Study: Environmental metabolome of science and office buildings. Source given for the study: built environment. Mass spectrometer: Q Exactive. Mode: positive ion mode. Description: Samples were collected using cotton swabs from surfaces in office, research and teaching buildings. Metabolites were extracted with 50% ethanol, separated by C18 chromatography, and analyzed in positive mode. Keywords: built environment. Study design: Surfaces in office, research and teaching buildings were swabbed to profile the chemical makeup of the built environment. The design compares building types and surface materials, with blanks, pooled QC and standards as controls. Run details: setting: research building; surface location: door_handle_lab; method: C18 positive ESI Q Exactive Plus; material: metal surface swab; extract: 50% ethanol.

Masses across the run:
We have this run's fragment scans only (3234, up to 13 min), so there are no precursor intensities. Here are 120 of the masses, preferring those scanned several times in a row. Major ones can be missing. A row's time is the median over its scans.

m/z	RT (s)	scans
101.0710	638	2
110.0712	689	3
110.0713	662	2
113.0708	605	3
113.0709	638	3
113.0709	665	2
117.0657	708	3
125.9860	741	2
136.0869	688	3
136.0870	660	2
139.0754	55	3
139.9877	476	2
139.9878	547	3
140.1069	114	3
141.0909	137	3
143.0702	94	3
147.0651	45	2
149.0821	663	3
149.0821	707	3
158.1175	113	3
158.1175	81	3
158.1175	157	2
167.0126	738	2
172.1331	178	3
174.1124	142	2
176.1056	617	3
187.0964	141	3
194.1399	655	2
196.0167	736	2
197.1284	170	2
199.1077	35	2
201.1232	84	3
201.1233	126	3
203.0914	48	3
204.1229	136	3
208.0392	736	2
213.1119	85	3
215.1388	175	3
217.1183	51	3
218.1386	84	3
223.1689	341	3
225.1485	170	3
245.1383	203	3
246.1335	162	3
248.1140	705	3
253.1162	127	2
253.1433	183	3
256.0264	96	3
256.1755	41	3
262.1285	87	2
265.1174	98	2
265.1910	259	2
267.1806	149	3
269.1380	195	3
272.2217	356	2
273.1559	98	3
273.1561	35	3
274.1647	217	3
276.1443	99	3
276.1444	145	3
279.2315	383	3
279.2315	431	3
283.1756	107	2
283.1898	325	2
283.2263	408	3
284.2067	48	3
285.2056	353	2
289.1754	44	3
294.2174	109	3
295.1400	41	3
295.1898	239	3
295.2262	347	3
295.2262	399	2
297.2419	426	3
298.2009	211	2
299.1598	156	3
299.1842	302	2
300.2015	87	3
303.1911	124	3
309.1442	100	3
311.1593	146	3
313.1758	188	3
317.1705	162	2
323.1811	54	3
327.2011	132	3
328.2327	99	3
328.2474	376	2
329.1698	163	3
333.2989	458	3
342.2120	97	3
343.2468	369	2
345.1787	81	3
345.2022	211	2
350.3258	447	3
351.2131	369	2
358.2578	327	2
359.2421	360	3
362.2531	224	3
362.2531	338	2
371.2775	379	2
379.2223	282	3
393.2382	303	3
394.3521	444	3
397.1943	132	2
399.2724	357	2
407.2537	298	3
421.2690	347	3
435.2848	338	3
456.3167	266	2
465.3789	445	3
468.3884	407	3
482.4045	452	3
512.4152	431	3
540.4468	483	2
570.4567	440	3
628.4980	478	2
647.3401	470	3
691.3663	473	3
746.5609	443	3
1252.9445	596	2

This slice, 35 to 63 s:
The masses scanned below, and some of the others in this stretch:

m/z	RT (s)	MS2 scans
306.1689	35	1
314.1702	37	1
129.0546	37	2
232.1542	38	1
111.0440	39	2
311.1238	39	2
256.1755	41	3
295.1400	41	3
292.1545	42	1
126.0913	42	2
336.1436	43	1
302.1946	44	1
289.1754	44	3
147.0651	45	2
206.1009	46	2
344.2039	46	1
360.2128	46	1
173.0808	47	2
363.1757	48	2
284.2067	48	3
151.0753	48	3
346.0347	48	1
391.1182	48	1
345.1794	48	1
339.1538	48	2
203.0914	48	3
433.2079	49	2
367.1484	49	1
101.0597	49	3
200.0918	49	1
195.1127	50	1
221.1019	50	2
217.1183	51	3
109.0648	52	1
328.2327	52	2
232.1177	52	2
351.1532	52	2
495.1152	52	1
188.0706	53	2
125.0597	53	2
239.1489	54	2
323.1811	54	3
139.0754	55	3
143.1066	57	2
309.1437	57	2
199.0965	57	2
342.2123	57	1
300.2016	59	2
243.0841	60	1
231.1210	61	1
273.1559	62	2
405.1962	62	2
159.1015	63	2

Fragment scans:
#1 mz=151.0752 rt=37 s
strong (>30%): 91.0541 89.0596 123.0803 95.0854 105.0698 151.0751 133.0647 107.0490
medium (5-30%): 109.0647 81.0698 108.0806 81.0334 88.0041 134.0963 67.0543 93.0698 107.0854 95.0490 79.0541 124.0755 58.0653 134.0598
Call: Composition C9H11O2+; not identified further. Possibly formed in the source. (p = 1.00).
Peak formulas, by exact mass: 67.0543 C5H7+ (C4H4O2 lost); 79.0541 C6H7+ (C3H4O2 lost); 81.0334 C5H5O+ (C4H6O lost); 81.0698 C6H9+ (C3H2O2 lost); 91.0541 C7H7+ (C2H4O2 lost); 93.0698 C7H9+ (C2H2O2 lost); 95.0490 C6H7O+ (C3H4O lost); 95.0854 C7H11+ (C2O2 lost); 105.0698 C8H9+ (CH2O2 lost); 107.0490 C7H7O+ (C2H4O lost); 107.0854 C8H11+ (CO2 lost); 109.0647 C7H9O+ (C2H2O lost); 123.0803 C8H11O+ (CO lost); 133.0647 C9H9O+ (H2O lost); 151.0751 C9H11O2+ precursor

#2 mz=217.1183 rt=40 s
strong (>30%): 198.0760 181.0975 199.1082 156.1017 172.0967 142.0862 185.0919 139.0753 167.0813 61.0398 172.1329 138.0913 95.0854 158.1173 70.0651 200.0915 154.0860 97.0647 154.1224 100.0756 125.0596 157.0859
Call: Ion C9H17N2O4+, likely [M+H]+ of C9H16N2O4; structure open. (p = 0.91).
Peak formulas, by exact mass: 70.0651 C4H8N+ (C5H9NO4 lost); 95.0854 C7H11+ (C2H6N2O4 lost); 97.0647 C6H9O+ (C3H8N2O3 lost); 100.0756 C5H10NO+ (C4H7NO3 lost); 125.0596 C7H9O2+ (C2H8N2O2 lost); 138.0913 C8H12NO+ (CH5NO3 lost); 139.0753 C8H11O2+ (CH6N2O2 lost); 142.0862 C7H12NO2+ (C2H5NO2 lost); 154.0860 C8H12NO2+ (CH5NO2 lost); 156.1017 C8H14NO2+ (CH3NO2 lost); 157.0859 C8H13O3+ (CH4N2O lost); 158.1173 C8H16NO2+ (CHNO2 lost); 167.0813 C8H11N2O2+; 172.0967 C8H14NO3+ (CH3NO lost); 181.0975 C9H13N2O2+ (2 H2O lost); 185.0919 C8H13N2O3+ (CH4O lost); 199.1082 C9H15N2O3+ (H2O lost); 200.0915 C9H14NO4+ (NH3 lost)

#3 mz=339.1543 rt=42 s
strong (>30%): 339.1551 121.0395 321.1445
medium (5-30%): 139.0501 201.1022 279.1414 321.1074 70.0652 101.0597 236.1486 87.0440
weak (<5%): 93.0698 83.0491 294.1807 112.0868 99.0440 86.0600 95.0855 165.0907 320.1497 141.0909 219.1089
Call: Formula C16H22N2O6 ([M+H]+), rings plus double bonds: 7. No structure assigned.
Peak formulas, by exact mass: 70.0652 C4H8N+; 83.0491 C5H7O+; 86.0600 C4H8NO+; 87.0440 C4H7O2+; 93.0698 C7H9+; 95.0855 C7H11+; 99.0440 C5H7O2+; 101.0597 C5H9O2+; 121.0395 C6H5N2O+; 139.0501 C6H7N2O2+; 141.0909 C8H13O2+ (C8H10N2O4 lost); 165.0907 C10H13O2+ (C6H10N2O4 lost); 201.1022 C12H13N2O+ (C4H10O5 lost); 321.1445 C16H21N2O5+ (H2O lost); 339.1551 C16H23N2O6+ precursor

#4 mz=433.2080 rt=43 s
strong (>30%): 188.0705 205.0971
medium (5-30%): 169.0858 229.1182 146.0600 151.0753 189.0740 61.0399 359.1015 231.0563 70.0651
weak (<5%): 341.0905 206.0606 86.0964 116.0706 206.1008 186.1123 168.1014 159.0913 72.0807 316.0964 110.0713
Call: Ion formula probably C21H29N4O6+. (p = 0.59).
Peak formulas, by exact mass: 70.0651 C4H8N+; 86.0964 C5H12N+; 146.0600 C9H8NO+; 151.0753 C9H11O2+; 169.0858 C9H13O3+; 188.0705 C11H10NO2+; 205.0971 C11H13N2O2+; 206.0606 C14H8NO+; 229.1182 C10H17N2O4+
Structure candidates for C21H28N4O6 [M+H]+, most likely first: CC(C)C(NC(=O)C(N)CCC(=O)O)C(=O)NC(Cc1c[nH]c2ccccc12)C(=O)O: 7%; CC(C)C(N)C(=O)NC(CCC(=O)O)C(=O)NC(Cc1c[nH]c2ccccc12)C(=O)O: 6%; other: 87%

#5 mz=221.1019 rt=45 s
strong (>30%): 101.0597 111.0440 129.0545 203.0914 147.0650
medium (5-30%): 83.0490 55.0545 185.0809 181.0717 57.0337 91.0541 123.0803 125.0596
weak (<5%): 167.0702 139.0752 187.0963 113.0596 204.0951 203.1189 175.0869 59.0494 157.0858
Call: Composition C9H17O6+; not identified further. (p = 1.00).
Peak formulas, by exact mass: 55.0545 C4H7+ (C5H10O6 lost); 57.0337 C3H5O+ (C6H12O5 lost); 83.0490 C5H7O+ (C4H10O5 lost); 91.0541 C7H7+; 101.0597 C5H9O2+ (C4H8O4 lost); 111.0440 C6H7O2+; 123.0803 C8H11O+; 125.0596 C7H9O2+; 129.0545 C6H9O3+ (C3H8O3 lost); 139.0752 C8H11O2+; 147.0650 C6H11O4+ (C3H6O2 lost); 167.0702 C9H11O3+ (3 H2O lost); 185.0809 C9H13O4+ (2 H2O lost); 203.0914 C9H15O5+ (H2O lost)

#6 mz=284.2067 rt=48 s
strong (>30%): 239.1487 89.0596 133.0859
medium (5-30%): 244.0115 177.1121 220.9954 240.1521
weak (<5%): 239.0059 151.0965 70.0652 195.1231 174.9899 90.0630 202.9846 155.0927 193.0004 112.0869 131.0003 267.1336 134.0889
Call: [M+NH4]+ of C12H26O6; best candidate, uncertain: 3,6,9,12,15-Pentaoxaheptadecan-1-ol, CCOCCOCCOCCOCCOCCO. (p = 0.53). Likely class: Organooxygen compounds.
Peak formulas, by exact mass: 89.0596 C4H9O2+; 133.0859 C6H13O3+; 151.0965 C6H15O4+ (C6H15NO2 lost); 239.1487 C10H23O6+ (C2H7N lost)
Structure candidates for C12H26O6 [M+NH4]+, most likely first: 3,6,9,12,15-Pentaoxaheptadecan-1-ol, CCOCCOCCOCCOCCOCCO: 53%; other: 47%

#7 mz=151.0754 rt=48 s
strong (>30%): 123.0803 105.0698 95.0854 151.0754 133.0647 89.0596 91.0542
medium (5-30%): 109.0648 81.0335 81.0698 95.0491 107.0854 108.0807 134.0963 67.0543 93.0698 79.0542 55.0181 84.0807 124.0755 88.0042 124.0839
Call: Composition C9H11O2+; not identified further. (p = 1.00).
Peak formulas, by exact mass: 55.0181 C3H3O+ (C6H8O lost); 67.0543 C5H7+ (C4H4O2 lost); 79.0542 C6H7+ (C3H4O2 lost); 81.0335 C5H5O+ (C4H6O lost); 81.0698 C6H9+ (C3H2O2 lost); 91.0542 C7H7+ (C2H4O2 lost); 93.0698 C7H9+ (C2H2O2 lost); 95.0491 C6H7O+ (C3H4O lost); 95.0854 C7H11+ (C2O2 lost); 105.0698 C8H9+ (CH2O2 lost); 107.0854 C8H11+ (CO2 lost); 109.0648 C7H9O+ (C2H2O lost); 123.0803 C8H11O+ (CO lost); 133.0647 C9H9O+ (H2O lost); 151.0754 C9H11O2+ precursor

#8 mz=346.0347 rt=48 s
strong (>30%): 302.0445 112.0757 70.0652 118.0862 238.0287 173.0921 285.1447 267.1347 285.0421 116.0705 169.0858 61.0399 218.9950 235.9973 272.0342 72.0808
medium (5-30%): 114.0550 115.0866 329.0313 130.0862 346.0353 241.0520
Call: Probably not a sample metabolite as such: iron adduct ion, FeC12H18O8+. A better scan would help confirm this. (p = 0.76)

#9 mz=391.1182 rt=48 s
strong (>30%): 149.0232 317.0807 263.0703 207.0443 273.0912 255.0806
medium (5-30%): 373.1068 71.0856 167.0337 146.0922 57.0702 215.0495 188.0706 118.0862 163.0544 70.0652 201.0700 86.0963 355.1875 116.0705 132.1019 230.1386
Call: Candidate ion formulas, none certain: C16H19N6O4S+, score 0.51. The first would be C16H18N6O4S as [M+H]+. Under C16H19N6O4S+: assigned product ions: 373.1068 C16H17N6O3S+, 317.0807 C13H13N6O2S+, 263.0703 C10H11N6OS+, 255.0806 C11H15N2O3S+, 188.0706 C11H10NO2+, 146.0922 C5H12N3O2+, 132.1019 C6H14NO2+, 118.0862 C5H12NO2+, 116.0705 C5H10NO2+, 86.0963 C5H12N+, 71.0856 C5H11+, 70.0652 C4H8N+, 57.0702 C4H9+. Neutral losses: H2O to 373.1068.

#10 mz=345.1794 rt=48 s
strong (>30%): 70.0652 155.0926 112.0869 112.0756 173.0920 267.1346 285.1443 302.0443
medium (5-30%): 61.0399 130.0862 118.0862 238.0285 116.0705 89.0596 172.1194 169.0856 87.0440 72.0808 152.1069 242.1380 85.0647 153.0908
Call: By mass alone: 173.0920 C7H13N2O3+, 172.1194 C6H14N5O+, 155.0926 C6H11N4O+, 152.1069 C9H14NO+, 130.0862 C6H12NO2+, 118.0862 C5H12NO2+, 116.0705 C5H10NO2+, 112.0869 C5H10N3+, 112.0756 C6H10NO+, 89.0596 C4H9O2+, 87.0440 C4H7O2+, 85.0647 C5H9O+, 72.0808 C4H10N+, 70.0652 C4H8N+. Commonly read as 89.0596 (polyethylene glycol unit), 70.0652 (proline immonium), though other structures fit.

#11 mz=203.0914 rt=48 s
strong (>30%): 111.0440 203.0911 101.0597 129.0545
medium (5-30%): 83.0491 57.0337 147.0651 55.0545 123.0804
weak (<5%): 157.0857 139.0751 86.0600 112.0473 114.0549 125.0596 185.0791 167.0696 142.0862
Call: Composition C9H15O5+; not identified further. (p = 1.00).
Peak formulas, by exact mass: 55.0545 C4H7+ (C5H8O5 lost); 57.0337 C3H5O+ (C6H10O4 lost); 83.0491 C5H7O+ (C4H8O4 lost); 101.0597 C5H9O2+ (C4H6O3 lost); 111.0440 C6H7O2+ (C3H8O3 lost); 123.0804 C8H11O+ (CH4O4 lost); 129.0545 C6H9O3+ (C3H6O2 lost); 147.0651 C6H11O4+ (C3H4O lost); 157.0857 C8H13O3+ (CH2O2 lost); 203.0911 C9H15O5+ precursor

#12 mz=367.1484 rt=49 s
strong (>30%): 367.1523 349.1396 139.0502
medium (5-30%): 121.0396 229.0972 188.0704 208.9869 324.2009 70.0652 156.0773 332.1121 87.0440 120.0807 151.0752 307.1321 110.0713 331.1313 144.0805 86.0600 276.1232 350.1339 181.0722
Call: Candidate ion formulas, none certain: C17H23N2O7+, score 0.32. Neutral losses: H2O + NH3 to 332.1121. By mass alone: 144.0805 C10H10N+, 139.0502 C6H7N2O2+, 120.0807 C8H10N+, 110.0713 C5H8N3+, 87.0440 C4H7O2+, 86.0600 C4H8NO+, 70.0652 C4H8N+. Commonly read as 120.0807 (phenylalanine immonium), 70.0652 (proline immonium), though other structures fit.

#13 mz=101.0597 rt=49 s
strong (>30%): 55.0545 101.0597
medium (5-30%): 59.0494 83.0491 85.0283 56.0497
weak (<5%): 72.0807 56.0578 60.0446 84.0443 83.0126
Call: Composition C5H9O2+; not identified further. Possibly formed in the source. (p = 1.00).
Peak formulas, by exact mass: 55.0545 C4H7+ (CH2O2 lost); 59.0494 C3H7O+ (C2H2O lost); 83.0491 C5H7O+ (H2O lost); 85.0283 C4H5O2+ (CH4 lost); 101.0597 C5H9O2+ precursor

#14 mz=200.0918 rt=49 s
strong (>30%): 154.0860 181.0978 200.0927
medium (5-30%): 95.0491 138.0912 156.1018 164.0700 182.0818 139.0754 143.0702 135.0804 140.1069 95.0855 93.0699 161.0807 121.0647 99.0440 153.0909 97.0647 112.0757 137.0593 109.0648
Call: Appears at about the same time as scan 2, and together they fit one molecule, C9H16N2O4, as [M+H]+ there and [M+H-NH3]+ here. That would make the ion C9H14NO4+.
Peak formulas, by exact mass: 93.0699 C7H9+ (C2H5NO4 lost); 95.0491 C6H7O+ (C3H7NO3 lost); 95.0855 C7H11+ (C2H3NO4 lost); 97.0647 C6H9O+ (C3H5NO3 lost); 99.0440 C5H7O2+ (C4H7NO2 lost); 109.0648 C7H9O+ (C2H5NO3 lost); 112.0757 C6H10NO+ (C3H4O3 lost); 121.0647 C8H9O+ (CH5NO3 lost); 137.0593 C8H9O2+ (CH5NO2 lost); 138.0912 C8H12NO+ (CH2O3 lost); 139.0754 C8H11O2+ (CH3NO2 lost); 143.0702 C7H11O3+ (C2H3NO lost); 154.0860 C8H12NO2+ (CH2O2 lost); 156.1018 C8H14NO2+ (CO2 lost); 161.0807 C7H13O4+ (C2HN lost); 164.0700 C9H10NO2+ (2 H2O lost); 182.0818 C9H12NO3+ (H2O lost); 200.0927 C9H14NO4+ precursor
Structure candidates for C9H13NO4 [M+H]+, most likely first: Anticapsin, NC(CC1CCC(=O)C2OC12)C(=O)O: 6%; C#CCCCC(=O)NC(CO)C(=O)O (in silico): 4%; other: 90%

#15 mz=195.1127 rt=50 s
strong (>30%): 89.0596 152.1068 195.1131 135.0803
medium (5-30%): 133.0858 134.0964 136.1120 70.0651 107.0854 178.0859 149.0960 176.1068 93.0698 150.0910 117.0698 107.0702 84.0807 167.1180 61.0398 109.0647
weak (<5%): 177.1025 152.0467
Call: Composition C10H15N2O2+; not identified further. (p = 0.98).
Peak formulas, by exact mass: 70.0651 C4H8N+ (C6H7NO2 lost); 84.0807 C5H10N+ (C5H5NO2 lost); 93.0698 C7H9+ (C3H6N2O2 lost); 107.0854 C8H11+ (C2H4N2O2 lost); 109.0647 C7H9O+ (C3H6N2O lost); 117.0698 C9H9+ (CH6N2O2 lost); 134.0964 C9H12N+ (CH3NO2 lost); 135.0803 C9H11O+ (CH4N2O lost); 136.1120 C9H14N+ (CHNO2 lost); 150.0910 C9H12NO+ (CH3NO lost); 152.1068 C9H14NO+ (HNCO lost); 167.1180 C9H15N2O+ (CO lost); 177.1025 C10H13N2O+ (H2O lost); 178.0859 C10H12NO2+ (NH3 lost); 195.1131 C10H15N2O2+ precursor

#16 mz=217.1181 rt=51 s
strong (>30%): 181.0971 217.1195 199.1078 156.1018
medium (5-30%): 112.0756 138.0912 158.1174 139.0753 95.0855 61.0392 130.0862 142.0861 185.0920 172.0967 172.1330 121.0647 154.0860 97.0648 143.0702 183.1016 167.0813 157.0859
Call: Ion C9H17N2O4+, likely [M+H]+ of C9H16N2O4; structure open. (p = 0.95).
Peak formulas, by exact mass: 95.0855 C7H11+ (C2H6N2O4 lost); 97.0648 C6H9O+ (C3H8N2O3 lost); 112.0756 C6H10NO+ (C3H7NO3 lost); 121.0647 C8H9O+; 130.0862 C6H12NO2+ (C3H5NO2 lost); 138.0912 C8H12NO+ (CH5NO3 lost); 139.0753 C8H11O2+ (CH6N2O2 lost); 142.0861 C7H12NO2+ (C2H5NO2 lost); 143.0702 C7H11O3+ (C2H6N2O lost); 154.0860 C8H12NO2+ (CH5NO2 lost); 156.1018 C8H14NO2+ (CH3NO2 lost); 157.0859 C8H13O3+ (CH4N2O lost); 158.1174 C8H16NO2+ (CHNO2 lost); 167.0813 C8H11N2O2+; 172.0967 C8H14NO3+ (CH3NO lost); 181.0971 C9H13N2O2+ (2 H2O lost); 185.0920 C8H13N2O3+ (CH4O lost); 199.1078 C9H15N2O3+ (H2O lost); 217.1195 C9H17N2O4+ precursor

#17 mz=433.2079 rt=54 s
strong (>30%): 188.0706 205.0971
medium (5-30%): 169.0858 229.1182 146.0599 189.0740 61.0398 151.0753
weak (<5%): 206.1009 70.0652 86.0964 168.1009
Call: Ion C21H29N4O6+, likely [M+H]+ of C21H28N4O6; structure open. (p = 0.94).
Peak formulas, by exact mass: 146.0599 C9H8NO+; 151.0753 C9H11O2+; 169.0858 C9H13O3+; 188.0706 C11H10NO2+; 205.0971 C11H13N2O2+; 229.1182 C10H17N2O4+

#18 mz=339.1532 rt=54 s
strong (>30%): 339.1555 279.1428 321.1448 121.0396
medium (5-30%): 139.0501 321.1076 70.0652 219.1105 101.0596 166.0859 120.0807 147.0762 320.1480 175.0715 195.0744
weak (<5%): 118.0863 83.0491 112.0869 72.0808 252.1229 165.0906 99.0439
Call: By mass alone: 147.0762 C5H11N2O3+, 139.0501 C6H7N2O2+, 120.0807 C8H10N+, 118.0863 C5H12NO2+, 112.0869 C5H10N3+, 101.0596 C5H9O2+, 99.0439 C5H7O2+, 83.0491 C5H7O+, 72.0808 C4H10N+, 70.0652 C4H8N+. Commonly read as 120.0807 (phenylalanine immonium), 70.0652 (proline immonium), though other structures fit.

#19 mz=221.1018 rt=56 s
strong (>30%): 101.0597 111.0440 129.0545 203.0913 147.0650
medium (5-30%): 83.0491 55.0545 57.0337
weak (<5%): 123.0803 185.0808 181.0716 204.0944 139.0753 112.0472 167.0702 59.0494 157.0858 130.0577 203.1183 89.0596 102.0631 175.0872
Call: Composition C9H17O6+; not identified further. (p = 1.00).
Peak formulas, by exact mass: 55.0545 C4H7+ (C5H10O6 lost); 57.0337 C3H5O+ (C6H12O5 lost); 83.0491 C5H7O+ (C4H10O5 lost); 101.0597 C5H9O2+ (C4H8O4 lost); 111.0440 C6H7O2+; 123.0803 C8H11O+; 129.0545 C6H9O3+ (C3H8O3 lost); 147.0650 C6H11O4+ (C3H6O2 lost); 185.0808 C9H13O4+ (2 H2O lost); 203.0913 C9H15O5+ (H2O lost)

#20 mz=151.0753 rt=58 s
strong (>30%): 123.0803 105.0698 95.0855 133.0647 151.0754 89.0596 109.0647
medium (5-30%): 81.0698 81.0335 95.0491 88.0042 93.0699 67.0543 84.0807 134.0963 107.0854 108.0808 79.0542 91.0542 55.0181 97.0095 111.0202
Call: Precursor ion composition C9H11O2+; no structure assigned.
Peak formulas, by exact mass: 55.0181 C3H3O+ (C6H8O lost); 67.0543 C5H7+ (C4H4O2 lost); 79.0542 C6H7+ (C3H4O2 lost); 81.0335 C5H5O+ (C4H6O lost); 81.0698 C6H9+ (C3H2O2 lost); 91.0542 C7H7+ (C2H4O2 lost); 93.0699 C7H9+ (C2H2O2 lost); 95.0491 C6H7O+ (C3H4O lost); 95.0855 C7H11+ (C2O2 lost); 105.0698 C8H9+ (CH2O2 lost); 107.0854 C8H11+ (CO2 lost); 109.0647 C7H9O+ (C2H2O lost); 123.0803 C8H11O+ (CO lost); 133.0647 C9H9O+ (H2O lost); 151.0754 C9H11O2+ precursor

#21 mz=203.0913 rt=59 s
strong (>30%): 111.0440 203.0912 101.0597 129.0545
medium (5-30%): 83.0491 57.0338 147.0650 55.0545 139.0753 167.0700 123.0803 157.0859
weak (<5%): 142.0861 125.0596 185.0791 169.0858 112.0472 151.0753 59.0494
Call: Composition C9H15O5+; not identified further. (p = 1.00).
Peak formulas, by exact mass: 55.0545 C4H7+ (C5H8O5 lost); 57.0338 C3H5O+ (C6H10O4 lost); 83.0491 C5H7O+ (C4H8O4 lost); 101.0597 C5H9O2+ (C4H6O3 lost); 111.0440 C6H7O2+ (C3H8O3 lost); 123.0803 C8H11O+ (CH4O4 lost); 125.0596 C7H9O2+ (C2H6O3 lost); 129.0545 C6H9O3+ (C3H6O2 lost); 139.0753 C8H11O2+ (CH2O2 + H2O lost); 147.0650 C6H11O4+ (C3H4O lost); 157.0859 C8H13O3+ (CH2O2 lost); 167.0700 C9H11O3+ (2 H2O lost); 203.0912 C9H15O5+ precursor

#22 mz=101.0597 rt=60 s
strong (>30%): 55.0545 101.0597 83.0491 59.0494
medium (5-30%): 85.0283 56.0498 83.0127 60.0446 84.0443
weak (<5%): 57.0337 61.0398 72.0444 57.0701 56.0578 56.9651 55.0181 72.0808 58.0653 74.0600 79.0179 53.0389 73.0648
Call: Tentatively 5-valerolactone, O=C1CCCCO1 or a related isomer (C5H8O2, [M+H]+). (p = 0.52).
Peak formulas, by exact mass: 55.0545 C4H7+ (CH2O2 lost); 57.0337 C3H5O+ (C2H4O lost); 59.0494 C3H7O+ (C2H2O lost); 83.0491 C5H7O+ (H2O lost); 85.0283 C4H5O2+ (CH4 lost); 101.0597 C5H9O2+ precursor
Structure candidates for C5H8O2 [M+H]+, most likely first: 5-valerolactone, O=C1CCCCO1: 27%; Gamma-Valerolactone, CC1CCC(=O)O1: 6%; 4-pentenoic acid, C=CCCC(=O)O: 4%; other: 63%

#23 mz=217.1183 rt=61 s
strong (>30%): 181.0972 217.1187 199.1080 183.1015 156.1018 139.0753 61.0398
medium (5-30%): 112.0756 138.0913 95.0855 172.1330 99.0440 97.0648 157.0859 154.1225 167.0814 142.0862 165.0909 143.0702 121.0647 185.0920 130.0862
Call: Ion C9H17N2O4+, likely [M+H]+ of C9H16N2O4; structure open. (p = 0.94).
Peak formulas, by exact mass: 95.0855 C7H11+ (C2H6N2O4 lost); 97.0648 C6H9O+ (C3H8N2O3 lost); 99.0440 C5H7O2+ (C4H10N2O2 lost); 112.0756 C6H10NO+ (C3H7NO3 lost); 121.0647 C8H9O+; 130.0862 C6H12NO2+ (C3H5NO2 lost); 138.0913 C8H12NO+ (CH5NO3 lost); 139.0753 C8H11O2+ (CH6N2O2 lost); 142.0862 C7H12NO2+ (C2H5NO2 lost); 143.0702 C7H11O3+ (C2H6N2O lost); 156.1018 C8H14NO2+ (CH3NO2 lost); 157.0859 C8H13O3+ (CH4N2O lost); 167.0814 C8H11N2O2+; 181.0972 C9H13N2O2+ (2 H2O lost); 185.0920 C8H13N2O3+ (CH4O lost); 199.1080 C9H15N2O3+ (H2O lost); 217.1187 C9H17N2O4+ precursor

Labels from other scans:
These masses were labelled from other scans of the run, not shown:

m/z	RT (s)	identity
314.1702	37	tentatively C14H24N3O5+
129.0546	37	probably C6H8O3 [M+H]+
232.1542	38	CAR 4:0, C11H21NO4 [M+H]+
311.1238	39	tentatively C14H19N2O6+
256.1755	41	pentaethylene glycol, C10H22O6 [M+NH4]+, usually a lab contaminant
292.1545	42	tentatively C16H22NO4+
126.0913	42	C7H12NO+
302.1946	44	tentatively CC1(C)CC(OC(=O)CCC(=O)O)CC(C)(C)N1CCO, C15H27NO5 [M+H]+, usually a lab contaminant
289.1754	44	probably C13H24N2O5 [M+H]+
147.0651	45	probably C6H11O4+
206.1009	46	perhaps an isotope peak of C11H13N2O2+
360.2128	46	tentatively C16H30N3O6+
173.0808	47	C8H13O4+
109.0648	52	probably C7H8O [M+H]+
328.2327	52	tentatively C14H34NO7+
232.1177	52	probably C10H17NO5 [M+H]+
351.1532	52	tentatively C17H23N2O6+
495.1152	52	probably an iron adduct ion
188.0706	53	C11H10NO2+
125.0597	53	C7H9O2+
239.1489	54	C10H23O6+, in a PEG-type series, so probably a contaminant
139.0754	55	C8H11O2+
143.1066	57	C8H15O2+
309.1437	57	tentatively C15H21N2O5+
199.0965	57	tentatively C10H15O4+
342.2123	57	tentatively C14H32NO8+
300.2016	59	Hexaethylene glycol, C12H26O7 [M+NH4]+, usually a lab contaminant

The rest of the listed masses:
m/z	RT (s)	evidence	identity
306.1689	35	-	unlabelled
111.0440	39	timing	probably [M+H-H2O]+ of the molecule that gives 129.0546 (C6H8O3)
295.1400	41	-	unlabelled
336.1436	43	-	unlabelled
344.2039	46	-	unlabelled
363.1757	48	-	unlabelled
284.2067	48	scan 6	tentatively 3,6,9,12,15-Pentaoxaheptadecan-1-ol, C12H26O6 [M+NH4]+, usually a lab contaminant
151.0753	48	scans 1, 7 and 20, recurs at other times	C9H11O2+ (perhaps background, or a peak's tail)
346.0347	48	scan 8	probably an iron adduct ion
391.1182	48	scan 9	unlabelled
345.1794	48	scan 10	unlabelled
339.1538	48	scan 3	probably C16H22N2O6 [M+H]+
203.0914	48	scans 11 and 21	C9H15O5+
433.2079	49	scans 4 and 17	probably C21H28N4O6 [M+H]+
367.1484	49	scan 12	unlabelled
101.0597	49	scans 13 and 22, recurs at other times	tentatively 5-valerolactone or an isomer, C5H8O2 [M+H]+ (perhaps background, or a peak's tail)
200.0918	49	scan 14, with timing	probably [M+H-NH3]+ of the molecule that gives 217.1183 (C9H16N2O4)
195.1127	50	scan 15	C10H15N2O2+
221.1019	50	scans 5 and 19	C9H17O6+
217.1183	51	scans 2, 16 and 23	probably C9H16N2O4 [M+H]+
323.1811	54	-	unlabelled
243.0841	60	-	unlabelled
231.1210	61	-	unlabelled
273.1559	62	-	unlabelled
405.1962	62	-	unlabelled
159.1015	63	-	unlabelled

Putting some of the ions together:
- At 37 s, 2 masses probably come from one molecule, C6H8O3: 129.0546 [M+H]+ and 111.0440 [M+H-H2O]+.
- At 51 s, 2 masses probably come from one molecule, C9H16N2O4: 217.1183 [M+H]+ and 200.0918 [M+H-NH3]+.